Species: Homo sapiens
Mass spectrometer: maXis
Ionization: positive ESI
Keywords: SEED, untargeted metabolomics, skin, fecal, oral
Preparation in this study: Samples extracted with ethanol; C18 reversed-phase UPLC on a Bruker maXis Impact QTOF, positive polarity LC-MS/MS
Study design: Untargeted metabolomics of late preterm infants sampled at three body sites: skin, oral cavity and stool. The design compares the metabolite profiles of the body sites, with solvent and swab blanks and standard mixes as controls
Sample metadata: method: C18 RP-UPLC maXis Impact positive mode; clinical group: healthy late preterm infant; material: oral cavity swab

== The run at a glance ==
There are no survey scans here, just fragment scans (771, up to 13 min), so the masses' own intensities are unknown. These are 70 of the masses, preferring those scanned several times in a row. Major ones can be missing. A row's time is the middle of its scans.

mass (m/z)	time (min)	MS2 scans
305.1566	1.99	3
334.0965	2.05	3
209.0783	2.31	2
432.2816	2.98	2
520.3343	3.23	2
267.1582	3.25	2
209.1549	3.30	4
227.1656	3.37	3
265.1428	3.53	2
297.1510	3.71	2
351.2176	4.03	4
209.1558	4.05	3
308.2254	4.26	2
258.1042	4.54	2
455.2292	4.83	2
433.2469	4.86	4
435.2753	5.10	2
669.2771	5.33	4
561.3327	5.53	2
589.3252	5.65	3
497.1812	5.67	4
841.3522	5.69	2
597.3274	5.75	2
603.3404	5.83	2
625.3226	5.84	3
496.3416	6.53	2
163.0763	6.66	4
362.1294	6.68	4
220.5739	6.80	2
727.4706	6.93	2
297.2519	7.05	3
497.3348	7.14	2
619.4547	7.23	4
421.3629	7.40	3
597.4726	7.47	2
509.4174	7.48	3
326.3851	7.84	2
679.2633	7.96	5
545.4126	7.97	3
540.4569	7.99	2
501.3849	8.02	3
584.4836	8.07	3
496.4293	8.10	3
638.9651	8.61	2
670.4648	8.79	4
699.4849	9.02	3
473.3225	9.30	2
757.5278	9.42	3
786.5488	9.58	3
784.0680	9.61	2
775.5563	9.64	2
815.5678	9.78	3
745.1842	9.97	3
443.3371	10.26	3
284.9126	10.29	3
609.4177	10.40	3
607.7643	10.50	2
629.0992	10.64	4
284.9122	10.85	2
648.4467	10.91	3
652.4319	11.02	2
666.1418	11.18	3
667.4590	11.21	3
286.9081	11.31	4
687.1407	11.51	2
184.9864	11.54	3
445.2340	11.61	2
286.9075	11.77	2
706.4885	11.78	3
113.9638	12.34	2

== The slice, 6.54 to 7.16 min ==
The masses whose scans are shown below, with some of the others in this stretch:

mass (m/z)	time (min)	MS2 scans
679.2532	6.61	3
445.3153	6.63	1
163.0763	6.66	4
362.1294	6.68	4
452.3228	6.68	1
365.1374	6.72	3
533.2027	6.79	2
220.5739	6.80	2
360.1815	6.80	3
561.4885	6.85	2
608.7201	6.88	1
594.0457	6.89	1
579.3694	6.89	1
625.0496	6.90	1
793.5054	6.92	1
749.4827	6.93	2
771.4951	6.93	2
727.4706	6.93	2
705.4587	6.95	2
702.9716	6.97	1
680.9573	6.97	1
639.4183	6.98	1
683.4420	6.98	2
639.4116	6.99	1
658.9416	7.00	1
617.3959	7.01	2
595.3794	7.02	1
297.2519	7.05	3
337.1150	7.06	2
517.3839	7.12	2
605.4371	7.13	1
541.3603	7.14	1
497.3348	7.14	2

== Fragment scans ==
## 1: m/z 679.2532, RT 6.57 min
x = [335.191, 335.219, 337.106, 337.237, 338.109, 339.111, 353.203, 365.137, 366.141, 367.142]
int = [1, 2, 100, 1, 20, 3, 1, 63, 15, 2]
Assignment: Tentative composition C38H40NaO10+. Another ion of the same compound would help confirm this.

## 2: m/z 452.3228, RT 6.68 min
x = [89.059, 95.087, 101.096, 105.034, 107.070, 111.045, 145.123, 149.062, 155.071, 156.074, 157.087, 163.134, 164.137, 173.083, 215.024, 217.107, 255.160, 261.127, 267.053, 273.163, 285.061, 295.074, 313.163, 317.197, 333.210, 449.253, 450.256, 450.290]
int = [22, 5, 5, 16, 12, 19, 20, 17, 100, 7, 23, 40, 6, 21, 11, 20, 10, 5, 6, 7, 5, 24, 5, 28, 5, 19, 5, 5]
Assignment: Tentatively Bis[2-(2-butoxyethoxy)ethyl] hexandioate, CCCCOCCOCCOC(=O)CCCCC(=O)OCCOCCOCCCC (C22H42O8, [M+NH4]+).
Chance of each structure for C22H42O8 [M+NH4]+:
Bis[2-(2-butoxyethoxy)ethyl] hexandioate, CCCCOCCOCCOC(=O)CCCCC(=O)OCCOCCOCCCC 66%
bis[2-[2-(2-methylpropoxy)ethoxy]ethyl] hexanedioate, CC(C)COCCOCCOC(=O)CCCCC(=O)OCCOCCOCC(C)C 5%
something else 29%
Peaks:
217.107 C10H17O5+
173.083 C8H13O4+
163.134 C8H19O3+
157.087 C8H13O3+
155.071 C8H11O3+
149.062 C9H9O2+
145.123 C8H17O2+
111.045 C6H7O2+
107.070 C4H11O3+
105.034 C7H5O+
101.096 C6H13O+
95.087 C7H11+
89.059 C4H9O2+

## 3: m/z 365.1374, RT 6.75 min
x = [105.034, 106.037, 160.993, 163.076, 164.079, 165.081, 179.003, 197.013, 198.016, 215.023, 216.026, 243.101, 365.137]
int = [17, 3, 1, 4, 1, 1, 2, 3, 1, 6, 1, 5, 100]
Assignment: Tentatively Di(propylene glycol) dibenzoate, CC(COCC(C)OC(=O)c1ccccc1)OC(=O)c1ccccc1 (C20H22O5, [M+Na]+). Class: Benzene and substituted derivatives.
Chance of each structure for C20H22O5 [M+Na]+:
Di(propylene glycol) dibenzoate, CC(COCC(C)OC(=O)c1ccccc1)OC(=O)c1ccccc1 55%
2-(2-benzoyloxypropoxy)propyl benzoate, CC(COC(=O)c1ccccc1)OCC(C)OC(=O)c1ccccc1 16%
2-(1-benzoyloxypropan-2-yloxy)propyl benzoate, CC(COC(=O)c1ccccc1)OC(C)COC(=O)c1ccccc1 7%
something else 22%
Peaks:
365.137 C20H22NaO5+ precursor
163.076 C10H11O2+
105.034 C7H5O+

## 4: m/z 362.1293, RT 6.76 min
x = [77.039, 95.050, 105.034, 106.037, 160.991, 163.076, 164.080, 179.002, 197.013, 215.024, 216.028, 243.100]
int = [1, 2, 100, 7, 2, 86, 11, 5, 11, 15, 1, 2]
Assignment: Formula: undetermined. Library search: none.

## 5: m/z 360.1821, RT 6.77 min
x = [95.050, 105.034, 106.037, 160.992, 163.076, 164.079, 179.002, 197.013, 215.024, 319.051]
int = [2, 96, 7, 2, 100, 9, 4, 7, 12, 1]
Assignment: Tentatively Di(propylene glycol) dibenzoate, CC(COCC(C)OC(=O)c1ccccc1)OC(=O)c1ccccc1 (C20H22O5, [M+NH4]+). Class: Benzene and substituted derivatives.
Chance of each structure for C20H22O5 [M+NH4]+:
Di(propylene glycol) dibenzoate, CC(COCC(C)OC(=O)c1ccccc1)OC(=O)c1ccccc1 62%
2-(2-benzoyloxypropoxy)propyl benzoate, CC(COC(=O)c1ccccc1)OCC(C)OC(=O)c1ccccc1 14%
2-(1-benzoyloxypropan-2-yloxy)propyl benzoate, CC(COC(=O)c1ccccc1)OC(C)COC(=O)c1ccccc1 6%
3-(3-benzoyloxypropoxy)propyl benzoate, O=C(OCCCOCCCOC(=O)c1ccccc1)c1ccccc1 4%
something else 14%
Peaks:
163.076 C10H11O2+
105.034 C7H5O+

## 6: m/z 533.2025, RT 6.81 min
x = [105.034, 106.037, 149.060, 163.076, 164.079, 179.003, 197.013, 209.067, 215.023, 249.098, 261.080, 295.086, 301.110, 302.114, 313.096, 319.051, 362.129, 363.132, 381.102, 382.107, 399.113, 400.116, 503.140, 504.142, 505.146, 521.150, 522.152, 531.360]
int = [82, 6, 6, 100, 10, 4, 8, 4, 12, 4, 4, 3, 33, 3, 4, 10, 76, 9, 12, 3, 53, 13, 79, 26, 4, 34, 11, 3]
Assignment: Tentative composition C26H26FN8O4+. The call may need more than this one scan.
Chance of each structure for C26H25FN8O4 [M+H]+:
C#CCN(Cc1cc2c(=O)[nH]c(C)nc2cc1C)c1ccc(C(=O)NC(CCc2nn[nH]n2)C(=O)O)c(F)c1 57%
something else 43%

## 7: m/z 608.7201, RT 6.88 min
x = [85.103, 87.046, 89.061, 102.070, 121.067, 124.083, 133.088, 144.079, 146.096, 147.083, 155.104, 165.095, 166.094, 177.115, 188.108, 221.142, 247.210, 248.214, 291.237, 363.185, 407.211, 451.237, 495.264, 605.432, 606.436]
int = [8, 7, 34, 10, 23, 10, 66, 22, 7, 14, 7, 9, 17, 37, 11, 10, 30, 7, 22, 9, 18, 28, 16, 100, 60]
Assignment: Small ions: 89.061 C4H9O2+, 87.046 C4H7O2+, 85.103 C6H13+. Often a marker: 89.061 (polyethylene glycol unit); isomers are possible. Formula: undetermined. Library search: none.

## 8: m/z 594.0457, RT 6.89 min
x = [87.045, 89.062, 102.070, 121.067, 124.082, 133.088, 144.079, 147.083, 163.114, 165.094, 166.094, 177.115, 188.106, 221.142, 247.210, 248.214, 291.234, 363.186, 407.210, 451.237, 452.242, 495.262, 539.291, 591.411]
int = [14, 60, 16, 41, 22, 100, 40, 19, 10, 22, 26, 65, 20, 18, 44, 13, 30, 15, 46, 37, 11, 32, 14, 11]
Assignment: Small ions: 89.062 C4H9O2+, 87.045 C4H7O2+. Often a marker: 89.062 (polyethylene glycol unit); isomers are possible. Formula: undetermined. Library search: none.

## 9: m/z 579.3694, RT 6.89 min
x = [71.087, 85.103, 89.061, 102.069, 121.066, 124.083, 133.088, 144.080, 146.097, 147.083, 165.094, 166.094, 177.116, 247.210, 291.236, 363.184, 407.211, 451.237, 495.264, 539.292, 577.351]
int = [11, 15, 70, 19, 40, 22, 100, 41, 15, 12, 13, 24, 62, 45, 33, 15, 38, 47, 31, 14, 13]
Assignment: Small ions: 89.061 C4H9O2+, 85.103 C6H13+, 71.087 C5H11+. Often a marker: 89.061 (polyethylene glycol unit); isomers are possible. Formula: undetermined. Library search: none.

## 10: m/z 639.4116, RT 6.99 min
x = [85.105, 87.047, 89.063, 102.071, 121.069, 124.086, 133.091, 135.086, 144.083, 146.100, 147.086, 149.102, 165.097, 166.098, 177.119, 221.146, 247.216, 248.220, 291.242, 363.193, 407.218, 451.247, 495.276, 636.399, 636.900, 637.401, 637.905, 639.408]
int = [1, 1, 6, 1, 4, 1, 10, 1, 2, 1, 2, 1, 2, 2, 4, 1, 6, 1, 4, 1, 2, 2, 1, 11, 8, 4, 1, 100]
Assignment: Tentative composition C33H60NaO10+. A better scan would help confirm this.

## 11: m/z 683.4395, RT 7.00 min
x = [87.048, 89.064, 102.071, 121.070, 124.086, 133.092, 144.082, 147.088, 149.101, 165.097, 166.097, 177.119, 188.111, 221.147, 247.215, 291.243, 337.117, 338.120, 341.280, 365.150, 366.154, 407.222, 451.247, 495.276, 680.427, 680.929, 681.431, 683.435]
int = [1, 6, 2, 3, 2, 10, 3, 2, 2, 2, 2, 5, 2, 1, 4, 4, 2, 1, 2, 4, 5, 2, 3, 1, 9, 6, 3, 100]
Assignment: Tentative composition C35H64NaO11+. A better scan would help confirm this.

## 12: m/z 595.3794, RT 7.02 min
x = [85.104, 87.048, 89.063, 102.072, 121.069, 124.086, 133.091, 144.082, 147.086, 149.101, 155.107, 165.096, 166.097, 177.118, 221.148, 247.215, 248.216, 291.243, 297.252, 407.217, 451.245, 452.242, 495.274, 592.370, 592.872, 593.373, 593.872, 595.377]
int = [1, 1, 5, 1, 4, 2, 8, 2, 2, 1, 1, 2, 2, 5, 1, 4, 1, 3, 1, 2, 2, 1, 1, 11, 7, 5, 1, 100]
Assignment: Tentative composition C31H56NaO9+. A better scan would help confirm this.

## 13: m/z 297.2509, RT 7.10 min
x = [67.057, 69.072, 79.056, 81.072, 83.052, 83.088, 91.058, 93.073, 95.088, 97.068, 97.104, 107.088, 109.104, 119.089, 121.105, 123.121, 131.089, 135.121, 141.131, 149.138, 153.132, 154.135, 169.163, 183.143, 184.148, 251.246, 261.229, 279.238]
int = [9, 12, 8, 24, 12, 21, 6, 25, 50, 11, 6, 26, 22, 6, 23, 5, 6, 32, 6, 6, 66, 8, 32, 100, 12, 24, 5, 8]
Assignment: Losses from the precursor: CH2O2 to 251.246. Small ions: 79.056 C6H7+, 69.072 C5H9+. Formula: undetermined. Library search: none.

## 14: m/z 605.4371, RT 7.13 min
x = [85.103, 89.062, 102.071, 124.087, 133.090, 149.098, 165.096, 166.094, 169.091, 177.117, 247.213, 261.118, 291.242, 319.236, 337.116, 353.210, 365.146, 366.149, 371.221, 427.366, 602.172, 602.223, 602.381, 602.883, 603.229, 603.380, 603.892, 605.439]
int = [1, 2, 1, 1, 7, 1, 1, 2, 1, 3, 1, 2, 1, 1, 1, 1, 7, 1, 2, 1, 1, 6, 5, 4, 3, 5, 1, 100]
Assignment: Small ions: 89.062 C4H9O2+, 85.103 C6H13+. Often a marker: 89.062 (polyethylene glycol unit); isomers are possible. Formula: undetermined. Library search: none.

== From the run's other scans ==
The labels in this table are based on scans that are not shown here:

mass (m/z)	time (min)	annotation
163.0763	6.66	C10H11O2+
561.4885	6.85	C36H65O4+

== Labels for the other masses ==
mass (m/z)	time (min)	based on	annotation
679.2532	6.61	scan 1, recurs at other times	tentatively C38H40NaO10+ (perhaps background, or a peak's tail)
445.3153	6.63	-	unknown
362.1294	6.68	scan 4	unknown
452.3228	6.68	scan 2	tentatively Bis[2-(2-butoxyethoxy)ethyl] hexandioate, C22H42O8 [M+NH4]+, usually a lab contaminant
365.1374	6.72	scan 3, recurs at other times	tentatively Di(propylene glycol) dibenzoate, C20H22O5 [M+Na]+, usually a lab contaminant (perhaps background, or a peak's tail)
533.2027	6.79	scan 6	tentatively C26H26FN8O4+
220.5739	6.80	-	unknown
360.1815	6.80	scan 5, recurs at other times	tentatively Di(propylene glycol) dibenzoate, C20H22O5 [M+NH4]+, usually a lab contaminant (perhaps background, or a peak's tail)
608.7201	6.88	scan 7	unknown
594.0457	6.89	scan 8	unknown
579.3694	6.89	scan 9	unknown
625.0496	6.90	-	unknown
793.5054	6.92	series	likely a PEG-type polymer or detergent, one of a series 44.026 Da apart in neutral mass
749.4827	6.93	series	likely a PEG-type polymer or detergent, one of a series 44.026 Da apart in neutral mass
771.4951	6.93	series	likely a PEG-type polymer or detergent, one of a series 44.026 Da apart in neutral mass
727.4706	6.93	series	likely a PEG-type polymer or detergent, one of a series 44.026 Da apart in neutral mass
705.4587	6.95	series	likely a PEG-type polymer or detergent, one of a series 44.026 Da apart in neutral mass
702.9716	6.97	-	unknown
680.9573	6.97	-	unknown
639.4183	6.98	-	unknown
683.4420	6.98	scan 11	tentatively C35H64NaO11+, in a PEG-type series, so probably a contaminant
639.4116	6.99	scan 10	tentatively C33H60NaO10+
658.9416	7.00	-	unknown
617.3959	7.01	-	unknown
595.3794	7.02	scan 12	tentatively C31H56NaO9+
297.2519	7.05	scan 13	unknown
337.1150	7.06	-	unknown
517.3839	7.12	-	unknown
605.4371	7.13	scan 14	unknown
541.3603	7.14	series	likely a PEG-type polymer or detergent, one of a series 44.026 Da apart in neutral mass
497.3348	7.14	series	likely a PEG-type polymer or detergent, one of a series 44.026 Da apart in neutral mass